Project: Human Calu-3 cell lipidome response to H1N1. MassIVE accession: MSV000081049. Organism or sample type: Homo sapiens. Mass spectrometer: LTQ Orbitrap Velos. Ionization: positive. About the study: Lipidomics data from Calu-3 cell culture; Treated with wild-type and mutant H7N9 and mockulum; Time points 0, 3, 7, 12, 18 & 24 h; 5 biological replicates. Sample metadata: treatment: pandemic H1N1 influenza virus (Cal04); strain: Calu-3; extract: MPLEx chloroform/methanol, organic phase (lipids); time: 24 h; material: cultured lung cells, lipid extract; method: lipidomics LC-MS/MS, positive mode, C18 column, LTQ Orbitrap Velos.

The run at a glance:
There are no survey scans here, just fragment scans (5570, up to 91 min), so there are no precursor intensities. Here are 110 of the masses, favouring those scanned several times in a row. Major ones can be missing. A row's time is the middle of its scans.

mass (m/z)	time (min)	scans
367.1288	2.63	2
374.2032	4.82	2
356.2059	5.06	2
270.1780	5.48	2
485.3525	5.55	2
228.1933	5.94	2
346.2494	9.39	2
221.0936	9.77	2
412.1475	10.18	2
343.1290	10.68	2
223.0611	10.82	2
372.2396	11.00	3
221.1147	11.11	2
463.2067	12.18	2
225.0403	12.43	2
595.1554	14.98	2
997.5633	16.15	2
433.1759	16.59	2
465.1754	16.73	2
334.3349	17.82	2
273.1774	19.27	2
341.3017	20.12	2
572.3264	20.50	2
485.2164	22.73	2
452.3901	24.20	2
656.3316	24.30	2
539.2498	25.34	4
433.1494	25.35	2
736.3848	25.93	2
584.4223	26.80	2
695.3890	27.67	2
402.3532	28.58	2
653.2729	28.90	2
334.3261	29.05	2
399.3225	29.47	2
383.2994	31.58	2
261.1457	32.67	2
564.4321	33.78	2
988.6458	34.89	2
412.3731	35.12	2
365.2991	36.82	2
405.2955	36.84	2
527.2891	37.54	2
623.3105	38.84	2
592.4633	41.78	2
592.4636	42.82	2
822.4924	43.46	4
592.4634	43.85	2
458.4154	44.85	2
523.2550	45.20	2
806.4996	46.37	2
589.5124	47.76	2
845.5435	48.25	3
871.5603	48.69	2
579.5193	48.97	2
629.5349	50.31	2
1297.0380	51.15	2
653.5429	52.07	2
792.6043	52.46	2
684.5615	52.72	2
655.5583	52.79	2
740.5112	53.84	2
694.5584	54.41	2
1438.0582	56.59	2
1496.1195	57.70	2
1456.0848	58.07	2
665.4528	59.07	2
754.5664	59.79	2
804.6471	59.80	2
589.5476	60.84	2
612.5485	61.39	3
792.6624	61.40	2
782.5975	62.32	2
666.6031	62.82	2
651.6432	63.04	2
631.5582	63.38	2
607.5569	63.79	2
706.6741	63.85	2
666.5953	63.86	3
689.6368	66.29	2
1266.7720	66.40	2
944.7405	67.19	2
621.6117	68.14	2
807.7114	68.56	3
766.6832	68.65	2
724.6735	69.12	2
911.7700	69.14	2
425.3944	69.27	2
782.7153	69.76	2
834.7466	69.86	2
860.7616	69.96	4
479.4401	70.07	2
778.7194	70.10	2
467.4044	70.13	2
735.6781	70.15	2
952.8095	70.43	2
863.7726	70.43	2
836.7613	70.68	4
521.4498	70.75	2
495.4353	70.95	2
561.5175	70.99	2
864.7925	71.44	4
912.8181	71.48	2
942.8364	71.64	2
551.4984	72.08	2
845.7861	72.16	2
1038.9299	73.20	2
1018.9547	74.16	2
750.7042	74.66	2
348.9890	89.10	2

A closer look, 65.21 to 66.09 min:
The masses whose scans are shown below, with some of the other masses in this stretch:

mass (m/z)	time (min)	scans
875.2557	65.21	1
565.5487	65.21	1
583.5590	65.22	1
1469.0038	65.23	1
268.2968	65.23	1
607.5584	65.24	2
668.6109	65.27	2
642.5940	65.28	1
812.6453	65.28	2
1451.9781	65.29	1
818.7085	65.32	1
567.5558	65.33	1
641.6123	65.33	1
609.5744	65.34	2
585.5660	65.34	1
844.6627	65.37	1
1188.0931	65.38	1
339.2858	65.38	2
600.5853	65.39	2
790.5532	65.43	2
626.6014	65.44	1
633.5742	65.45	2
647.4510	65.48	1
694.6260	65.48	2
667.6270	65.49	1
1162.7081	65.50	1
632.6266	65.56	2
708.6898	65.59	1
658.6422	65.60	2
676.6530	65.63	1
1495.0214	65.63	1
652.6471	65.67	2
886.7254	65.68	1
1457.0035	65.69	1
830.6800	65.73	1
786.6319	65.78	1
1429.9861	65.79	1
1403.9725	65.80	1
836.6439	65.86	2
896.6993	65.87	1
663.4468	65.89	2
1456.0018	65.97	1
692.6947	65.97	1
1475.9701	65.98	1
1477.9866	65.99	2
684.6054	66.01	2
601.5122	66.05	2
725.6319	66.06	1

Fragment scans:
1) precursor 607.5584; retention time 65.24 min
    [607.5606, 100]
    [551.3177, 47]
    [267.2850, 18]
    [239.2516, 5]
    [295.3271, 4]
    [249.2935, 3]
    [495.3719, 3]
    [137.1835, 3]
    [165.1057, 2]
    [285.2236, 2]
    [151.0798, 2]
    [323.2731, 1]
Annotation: The ion is C39H75O4+. A better scan would help confirm this.

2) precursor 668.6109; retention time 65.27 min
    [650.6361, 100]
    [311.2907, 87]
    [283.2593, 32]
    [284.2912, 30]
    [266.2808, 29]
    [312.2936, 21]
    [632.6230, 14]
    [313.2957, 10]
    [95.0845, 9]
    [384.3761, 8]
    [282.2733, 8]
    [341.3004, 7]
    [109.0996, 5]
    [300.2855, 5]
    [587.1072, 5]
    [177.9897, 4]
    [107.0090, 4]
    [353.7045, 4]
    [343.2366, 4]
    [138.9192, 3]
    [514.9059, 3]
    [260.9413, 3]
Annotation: Tentative composition C41H82NO5+. A better scan would help confirm this. Estimated probability 0.72.
Peak formulas, by exact mass:
- m/z 95.0845 C7H11+
- m/z 109.0996 C8H13+
- m/z 266.2808 C18H36N+
- m/z 283.2593 C18H35O2+
- m/z 284.2912 C18H38NO+
- m/z 300.2855 C18H38NO2+
- m/z 311.2907 C20H39O2+
- m/z 341.3004 C21H41O3+

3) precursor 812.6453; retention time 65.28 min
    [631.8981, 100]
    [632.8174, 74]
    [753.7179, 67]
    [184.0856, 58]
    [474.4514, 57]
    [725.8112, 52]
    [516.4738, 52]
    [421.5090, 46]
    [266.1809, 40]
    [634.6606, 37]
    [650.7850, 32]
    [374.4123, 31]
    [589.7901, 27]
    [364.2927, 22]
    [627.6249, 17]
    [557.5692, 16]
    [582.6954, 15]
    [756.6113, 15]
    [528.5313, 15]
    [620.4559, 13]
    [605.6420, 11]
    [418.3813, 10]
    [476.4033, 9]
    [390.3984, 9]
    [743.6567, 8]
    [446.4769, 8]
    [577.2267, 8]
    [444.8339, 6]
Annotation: Tentative composition C47H91NO7P+. A better scan would help confirm this.

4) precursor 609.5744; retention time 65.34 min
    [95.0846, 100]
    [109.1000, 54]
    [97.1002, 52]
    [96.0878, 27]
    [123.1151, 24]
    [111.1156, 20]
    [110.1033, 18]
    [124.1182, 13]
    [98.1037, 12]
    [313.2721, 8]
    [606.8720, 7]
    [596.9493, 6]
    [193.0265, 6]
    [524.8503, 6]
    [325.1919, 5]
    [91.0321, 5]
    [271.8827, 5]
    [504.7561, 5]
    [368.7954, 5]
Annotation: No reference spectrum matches. Formula candidates: C39H77O4+, score 0.32. Small ions: 123.1151 C9H15+, 111.1156 C8H15+, 109.1000 C8H13+, 97.1002 C7H13+, 95.0846 C7H11+.

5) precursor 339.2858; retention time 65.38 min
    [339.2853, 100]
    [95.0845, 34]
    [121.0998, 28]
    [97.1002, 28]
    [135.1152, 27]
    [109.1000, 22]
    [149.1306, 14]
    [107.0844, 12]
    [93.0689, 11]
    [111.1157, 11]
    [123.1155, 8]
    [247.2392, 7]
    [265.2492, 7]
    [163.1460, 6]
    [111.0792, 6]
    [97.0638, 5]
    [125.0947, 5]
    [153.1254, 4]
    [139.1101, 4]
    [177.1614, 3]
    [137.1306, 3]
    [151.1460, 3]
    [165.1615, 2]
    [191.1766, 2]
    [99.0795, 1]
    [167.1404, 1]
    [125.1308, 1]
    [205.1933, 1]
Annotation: Tentatively the lipid MG 18:1 (C21H40O4, [M+H-H2O]+). Estimated probability 0.63.
Peak formulas, by exact mass:
- m/z 93.0689 C7H9+
- m/z 95.0845 C7H11+
- m/z 97.0638 C6H9O+
- m/z 97.1002 C7H13+
- m/z 99.0795 C6H11O+
- m/z 107.0844 C8H11+
- m/z 109.1000 C8H13+
- m/z 111.0792 C7H11O+
- m/z 111.1157 C8H15+
- m/z 121.0998 C9H13+
- m/z 123.1155 C9H15+
- m/z 125.0947 C8H13O+
- m/z 135.1152 C10H15+
- m/z 137.1306 C10H17+
- m/z 139.1101 C9H15O+
- m/z 149.1306 C11H17+
- m/z 151.1460 C11H19+
- m/z 153.1254 C10H17O+
- m/z 163.1460 C12H19+
- m/z 165.1615 C12H21+
- m/z 177.1614 C13H21+
- m/z 191.1766 C14H23+
- m/z 247.2392 C18H31+
- m/z 265.2492 C18H33O+
- m/z 339.2853 C21H39O3+ (precursor)

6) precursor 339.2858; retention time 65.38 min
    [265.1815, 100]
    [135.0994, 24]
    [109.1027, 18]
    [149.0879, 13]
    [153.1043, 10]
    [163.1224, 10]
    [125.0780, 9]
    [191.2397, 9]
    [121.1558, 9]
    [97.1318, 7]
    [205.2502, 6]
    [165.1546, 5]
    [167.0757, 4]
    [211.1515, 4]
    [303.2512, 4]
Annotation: The ion is C21H39O3+. A better scan would help confirm this. Much of the strong signal is not assigned to this ion.

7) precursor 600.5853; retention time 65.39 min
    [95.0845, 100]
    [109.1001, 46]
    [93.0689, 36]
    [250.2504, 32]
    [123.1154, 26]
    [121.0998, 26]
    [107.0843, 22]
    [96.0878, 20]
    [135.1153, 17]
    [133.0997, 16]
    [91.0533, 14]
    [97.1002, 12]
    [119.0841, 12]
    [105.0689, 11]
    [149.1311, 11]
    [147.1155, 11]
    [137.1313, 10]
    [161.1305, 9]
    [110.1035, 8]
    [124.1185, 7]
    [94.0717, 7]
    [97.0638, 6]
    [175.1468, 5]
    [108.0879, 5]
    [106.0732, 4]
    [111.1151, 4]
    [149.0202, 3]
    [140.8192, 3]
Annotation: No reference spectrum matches. Formula candidates: C37H78NO4+, score 0.34. Small ions: 161.1305 C12H17+, 149.1311 C11H17+, 147.1155 C11H15+, 137.1313 C10H17+, 135.1153 C10H15+, 133.0997 C10H13+, 123.1154 C9H15+, 121.0998 C9H13+, 119.0841 C9H11+, 109.1001 C8H13+, 107.0843 C8H11+, 105.0689 C8H9+, 97.1002 C7H13+, 97.0638 C6H9O+, 95.0845 C7H11+, 93.0689 C7H9+, 91.0533 C7H7+.

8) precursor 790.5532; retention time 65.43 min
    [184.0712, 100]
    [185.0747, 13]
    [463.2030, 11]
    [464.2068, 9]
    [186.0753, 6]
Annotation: C42H81NO10P+; most likely C42H80NO10P as [M+H]+. No structure assigned. Estimated probability 0.92. Class: Glycerophospholipids.
Peak formulas, by exact mass:
- m/z 184.0712 C5H15NO4P+
- m/z 463.2030 C21H36O9P+

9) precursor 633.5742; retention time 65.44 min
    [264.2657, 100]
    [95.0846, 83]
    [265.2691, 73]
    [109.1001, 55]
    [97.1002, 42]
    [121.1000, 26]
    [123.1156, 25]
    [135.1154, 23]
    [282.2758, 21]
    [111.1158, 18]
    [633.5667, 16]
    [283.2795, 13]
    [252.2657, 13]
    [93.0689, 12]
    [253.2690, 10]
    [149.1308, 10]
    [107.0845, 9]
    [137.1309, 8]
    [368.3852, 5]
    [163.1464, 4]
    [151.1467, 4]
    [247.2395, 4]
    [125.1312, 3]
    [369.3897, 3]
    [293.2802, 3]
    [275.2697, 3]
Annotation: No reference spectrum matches. No confident formula. Small ions: 149.1308 C11H17+, 137.1309 C10H17+, 135.1154 C10H15+, 123.1156 C9H15+, 121.1000 C9H13+, 111.1158 C8H15+, 109.1001 C8H13+, 107.0845 C8H11+, 97.1002 C7H13+, 95.0846 C7H11+, 93.0689 C7H9+.

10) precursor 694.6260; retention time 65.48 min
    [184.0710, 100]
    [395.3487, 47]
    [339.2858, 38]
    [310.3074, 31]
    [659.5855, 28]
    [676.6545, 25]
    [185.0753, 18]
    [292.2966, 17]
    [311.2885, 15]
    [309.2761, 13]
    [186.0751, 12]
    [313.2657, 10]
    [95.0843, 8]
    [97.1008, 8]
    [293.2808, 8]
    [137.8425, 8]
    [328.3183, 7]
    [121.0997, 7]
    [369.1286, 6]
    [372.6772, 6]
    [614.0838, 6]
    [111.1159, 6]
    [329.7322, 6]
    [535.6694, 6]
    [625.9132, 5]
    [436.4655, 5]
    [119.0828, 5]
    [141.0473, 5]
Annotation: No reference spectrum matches. No confident formula. Small ions: 121.0997 C9H13+, 111.1159 C8H15+, 95.0843 C7H11+.

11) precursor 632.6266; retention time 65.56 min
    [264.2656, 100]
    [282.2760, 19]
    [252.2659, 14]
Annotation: [M+H-H2O]+ of Cer 18:1;O2/24:0, C42H83NO3 (rule-based lipid annotation). Double-bond positions are not determined.
Peak formulas, by exact mass:
- m/z 252.2659 C17H34N+
- m/z 264.2656 C18H34N+
- m/z 282.2760 C18H36NO+

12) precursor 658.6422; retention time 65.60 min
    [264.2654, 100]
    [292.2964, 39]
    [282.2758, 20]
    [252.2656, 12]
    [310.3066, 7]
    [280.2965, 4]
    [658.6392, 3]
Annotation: Cer 44:2;O2, C44H85NO3, [M+H-H2O]+; ceramide by its class-specific fragments. Only the total of carbons and double bonds is known.
Peak formulas, by exact mass:
- m/z 252.2656 C17H34N+
- m/z 264.2654 C18H34N+
- m/z 280.2965 C19H38N+
- m/z 282.2758 C18H36NO+
- m/z 292.2964 C20H38N+
- m/z 310.3066 C20H40NO+
- m/z 658.6392 C44H84NO2+ (precursor)

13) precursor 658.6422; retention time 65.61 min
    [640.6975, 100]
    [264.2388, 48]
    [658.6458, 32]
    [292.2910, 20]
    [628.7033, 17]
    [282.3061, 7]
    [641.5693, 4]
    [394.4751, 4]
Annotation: The ion is C44H84NO2+. A better scan would help confirm this. Much of the strong signal is not assigned to this ion.

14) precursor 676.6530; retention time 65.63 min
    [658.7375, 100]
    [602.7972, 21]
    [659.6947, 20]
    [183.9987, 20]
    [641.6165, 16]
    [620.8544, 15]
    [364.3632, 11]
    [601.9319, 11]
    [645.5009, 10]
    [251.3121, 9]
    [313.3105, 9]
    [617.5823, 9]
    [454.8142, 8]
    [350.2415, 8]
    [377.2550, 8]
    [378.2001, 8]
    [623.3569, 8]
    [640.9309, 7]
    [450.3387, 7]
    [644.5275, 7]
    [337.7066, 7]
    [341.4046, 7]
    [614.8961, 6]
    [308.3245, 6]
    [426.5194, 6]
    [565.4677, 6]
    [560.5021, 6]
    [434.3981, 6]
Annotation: Tentative composition C44H86NO3+. This ion alone may not settle the call.

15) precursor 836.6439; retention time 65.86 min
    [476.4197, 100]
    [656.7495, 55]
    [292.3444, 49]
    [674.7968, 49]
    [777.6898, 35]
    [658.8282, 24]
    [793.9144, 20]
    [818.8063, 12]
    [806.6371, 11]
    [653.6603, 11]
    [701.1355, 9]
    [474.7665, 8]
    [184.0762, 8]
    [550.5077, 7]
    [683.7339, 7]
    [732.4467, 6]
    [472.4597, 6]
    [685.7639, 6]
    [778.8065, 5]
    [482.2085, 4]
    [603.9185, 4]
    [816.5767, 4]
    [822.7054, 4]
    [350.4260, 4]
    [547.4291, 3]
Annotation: The ion is C49H91NO7P+. A better scan would help confirm this.

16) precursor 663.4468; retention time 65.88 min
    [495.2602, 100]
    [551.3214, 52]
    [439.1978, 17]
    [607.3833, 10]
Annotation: Likely Tris(2,4-di-tert-butylphenyl)phosphate, CC(C)(C)c1ccc(OP(=O)(Oc2ccc(C(C)(C)C)cc2C(C)(C)C)Oc2ccc(C(C)(C)C)cc2C(C)(C)C)c(C(C)(C)C)c1 (C42H63O4P, [M+H]+). Estimated probability 0.80. Class: Organic phosphoric acids and derivatives.
Peak formulas, by exact mass:
- m/z 439.1978 C26H32O4P+
- m/z 495.2602 C30H40O4P+
- m/z 551.3214 C34H48O4P+
- m/z 607.3833 C38H56O4P+
Possible structures for C42H63O4P [M+H]+ (probability):
- Tris(2,4-di-tert-butylphenyl)phosphate, CC(C)(C)c1ccc(OP(=O)(Oc2ccc(C(C)(C)C)cc2C(C)(C)C)Oc2ccc(C(C)(C)C)cc2C(C)(C)C)c(C(C)(C)C)c1, p=0.80
- tris(3,5-ditert-butylphenyl) phosphate, CC(C)(C)c1cc(OP(=O)(Oc2cc(C(C)(C)C)cc(C(C)(C)C)c2)Oc2cc(C(C)(C)C)cc(C(C)(C)C)c2)cc(C(C)(C)C)c1, p=0.04
- other, p=0.16

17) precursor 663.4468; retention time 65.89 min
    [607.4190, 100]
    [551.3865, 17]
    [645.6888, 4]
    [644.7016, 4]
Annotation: Likely Tris(2,4-di-tert-butylphenyl)phosphate, CC(C)(C)c1ccc(OP(=O)(Oc2ccc(C(C)(C)C)cc2C(C)(C)C)Oc2ccc(C(C)(C)C)cc2C(C)(C)C)c(C(C)(C)C)c1 (C42H63O4P, [M+H]+). A better scan would help confirm this. Estimated probability 0.74.
Peak formulas, by exact mass:
- m/z 607.4190 C39H60O3P+
Possible structures for C42H63O4P [M+H]+ (probability):
- Tris(2,4-di-tert-butylphenyl)phosphate, CC(C)(C)c1ccc(OP(=O)(Oc2ccc(C(C)(C)C)cc2C(C)(C)C)Oc2ccc(C(C)(C)C)cc2C(C)(C)C)c(C(C)(C)C)c1, p=0.74
- tris(3,5-ditert-butylphenyl) phosphate, CC(C)(C)c1cc(OP(=O)(Oc2cc(C(C)(C)C)cc(C(C)(C)C)c2)Oc2cc(C(C)(C)C)cc(C(C)(C)C)c2)cc(C(C)(C)C)c1, p=0.04
- other, p=0.22

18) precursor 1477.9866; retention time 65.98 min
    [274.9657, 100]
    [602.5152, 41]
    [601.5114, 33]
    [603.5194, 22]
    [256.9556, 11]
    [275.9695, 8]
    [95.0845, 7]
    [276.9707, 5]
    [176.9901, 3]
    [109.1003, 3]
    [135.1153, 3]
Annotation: Tentative composition C81H146NaO17P2+. What was isolated is the M+2 isotope of that ion. Estimated probability 0.63.

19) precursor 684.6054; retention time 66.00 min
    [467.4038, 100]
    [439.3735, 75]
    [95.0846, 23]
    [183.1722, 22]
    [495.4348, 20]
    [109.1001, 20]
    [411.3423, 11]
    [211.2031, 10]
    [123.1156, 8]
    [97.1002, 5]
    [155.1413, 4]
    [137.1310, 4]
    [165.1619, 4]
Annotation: [M+NH4]+ of TG 38:0, C41H78O6 (rule-based lipid annotation). Sum composition; the individual chains are not resolved.
Peak formulas, by exact mass:
- m/z 95.0846 C7H11+
- m/z 97.1002 C7H13+
- m/z 109.1001 C8H13+
- m/z 123.1156 C9H15+
- m/z 155.1413 C10H19O+
- m/z 183.1722 C12H23O+
- m/z 211.2031 C14H27O+
- m/z 411.3423 C25H47O4+
- m/z 439.3735 C27H51O4+
- m/z 467.4038 C29H55O4+
- m/z 495.4348 C31H59O4+

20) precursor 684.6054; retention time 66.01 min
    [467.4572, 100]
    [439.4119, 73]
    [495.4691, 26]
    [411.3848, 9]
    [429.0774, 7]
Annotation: The ion is C41H82NO6+. A better scan would help confirm this.

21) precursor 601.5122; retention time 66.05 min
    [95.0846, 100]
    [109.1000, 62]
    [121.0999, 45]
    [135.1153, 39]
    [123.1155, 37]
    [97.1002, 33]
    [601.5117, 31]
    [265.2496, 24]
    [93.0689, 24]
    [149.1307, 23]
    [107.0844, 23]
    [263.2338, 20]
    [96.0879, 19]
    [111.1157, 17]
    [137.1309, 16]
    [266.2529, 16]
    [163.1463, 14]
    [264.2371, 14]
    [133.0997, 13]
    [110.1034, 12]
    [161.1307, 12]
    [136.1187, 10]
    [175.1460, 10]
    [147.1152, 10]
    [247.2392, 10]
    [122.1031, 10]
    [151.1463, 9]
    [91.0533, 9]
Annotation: C39H69O4+; most likely C39H70O5 as [M+H-H2O]+. No structure assigned. Estimated probability 0.82.
Peak formulas, by exact mass:
- m/z 91.0533 C7H7+
- m/z 93.0689 C7H9+
- m/z 95.0846 C7H11+
- m/z 97.1002 C7H13+
- m/z 107.0844 C8H11+
- m/z 109.1000 C8H13+
- m/z 111.1157 C8H15+
- m/z 121.0999 C9H13+
- m/z 123.1155 C9H15+
- m/z 133.0997 C10H13+
- m/z 135.1153 C10H15+
- m/z 137.1309 C10H17+
- m/z 147.1152 C11H15+
- m/z 149.1307 C11H17+
- m/z 151.1463 C11H19+
- m/z 161.1307 C12H17+
- m/z 163.1463 C12H19+
- m/z 175.1460 C13H19+
- m/z 247.2392 C18H31+
- m/z 263.2338 C18H31O+
- m/z 265.2496 C18H33O+
- m/z 601.5117 C39H69O4+ (precursor)

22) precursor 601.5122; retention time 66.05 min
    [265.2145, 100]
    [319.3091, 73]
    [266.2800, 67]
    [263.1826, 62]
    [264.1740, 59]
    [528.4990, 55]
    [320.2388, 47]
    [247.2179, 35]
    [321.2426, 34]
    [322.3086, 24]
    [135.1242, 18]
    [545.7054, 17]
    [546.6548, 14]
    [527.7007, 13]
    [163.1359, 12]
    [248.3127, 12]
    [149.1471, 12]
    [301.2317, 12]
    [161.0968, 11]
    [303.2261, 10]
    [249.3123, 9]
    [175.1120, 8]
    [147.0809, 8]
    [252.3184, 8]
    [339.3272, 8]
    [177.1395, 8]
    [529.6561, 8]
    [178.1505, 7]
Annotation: Tentative composition C39H69O4+. A better scan would help confirm this. Much of the strong signal is not assigned to this ion.

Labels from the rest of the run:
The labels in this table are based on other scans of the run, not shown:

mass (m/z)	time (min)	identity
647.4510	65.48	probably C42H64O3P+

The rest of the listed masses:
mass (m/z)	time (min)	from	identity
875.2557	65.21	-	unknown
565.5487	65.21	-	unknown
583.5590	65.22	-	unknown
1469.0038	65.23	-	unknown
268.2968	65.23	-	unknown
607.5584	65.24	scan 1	probably C39H75O4+
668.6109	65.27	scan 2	tentatively C41H82NO5+
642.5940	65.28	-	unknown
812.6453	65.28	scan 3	tentatively C47H91NO7P+
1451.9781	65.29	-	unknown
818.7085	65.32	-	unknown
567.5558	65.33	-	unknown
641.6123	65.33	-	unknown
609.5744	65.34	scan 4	unknown
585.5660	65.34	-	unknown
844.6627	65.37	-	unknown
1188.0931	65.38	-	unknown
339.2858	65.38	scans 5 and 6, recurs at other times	tentatively MG 18:1, C21H40O4 [M+H-H2O]+ (perhaps background, or a peak's tail)
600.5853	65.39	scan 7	unknown
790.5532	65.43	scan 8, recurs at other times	probably C42H80NO10P [M+H]+ (perhaps background, or a peak's tail)
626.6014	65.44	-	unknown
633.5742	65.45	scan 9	unknown
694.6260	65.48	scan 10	unknown
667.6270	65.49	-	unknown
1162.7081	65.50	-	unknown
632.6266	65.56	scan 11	Cer 18:1;O2/24:0, C42H83NO3 [M+H-H2O]+
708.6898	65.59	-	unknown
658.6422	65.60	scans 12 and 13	Cer 44:2;O2, C44H85NO3 [M+H-H2O]+
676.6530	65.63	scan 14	tentatively C44H86NO3+
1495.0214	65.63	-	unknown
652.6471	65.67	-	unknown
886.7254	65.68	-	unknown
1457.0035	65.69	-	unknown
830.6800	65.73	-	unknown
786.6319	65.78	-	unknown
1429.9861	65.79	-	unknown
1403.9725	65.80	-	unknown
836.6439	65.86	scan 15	probably C49H91NO7P+
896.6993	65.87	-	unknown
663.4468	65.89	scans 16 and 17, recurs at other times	likely Tris(2,4-di-tert-butylphenyl)phosphate, C42H63O4P [M+H]+, usually a lab contaminant (perhaps background, or a peak's tail)
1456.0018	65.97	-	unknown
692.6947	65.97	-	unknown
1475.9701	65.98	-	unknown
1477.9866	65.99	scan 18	perhaps an isotope peak of C81H146NaO17P2+
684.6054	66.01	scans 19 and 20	TG 38:0, C41H78O6 [M+NH4]+
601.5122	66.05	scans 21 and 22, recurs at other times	probably C39H70O5 [M+H-H2O]+ (perhaps background, or a peak's tail)
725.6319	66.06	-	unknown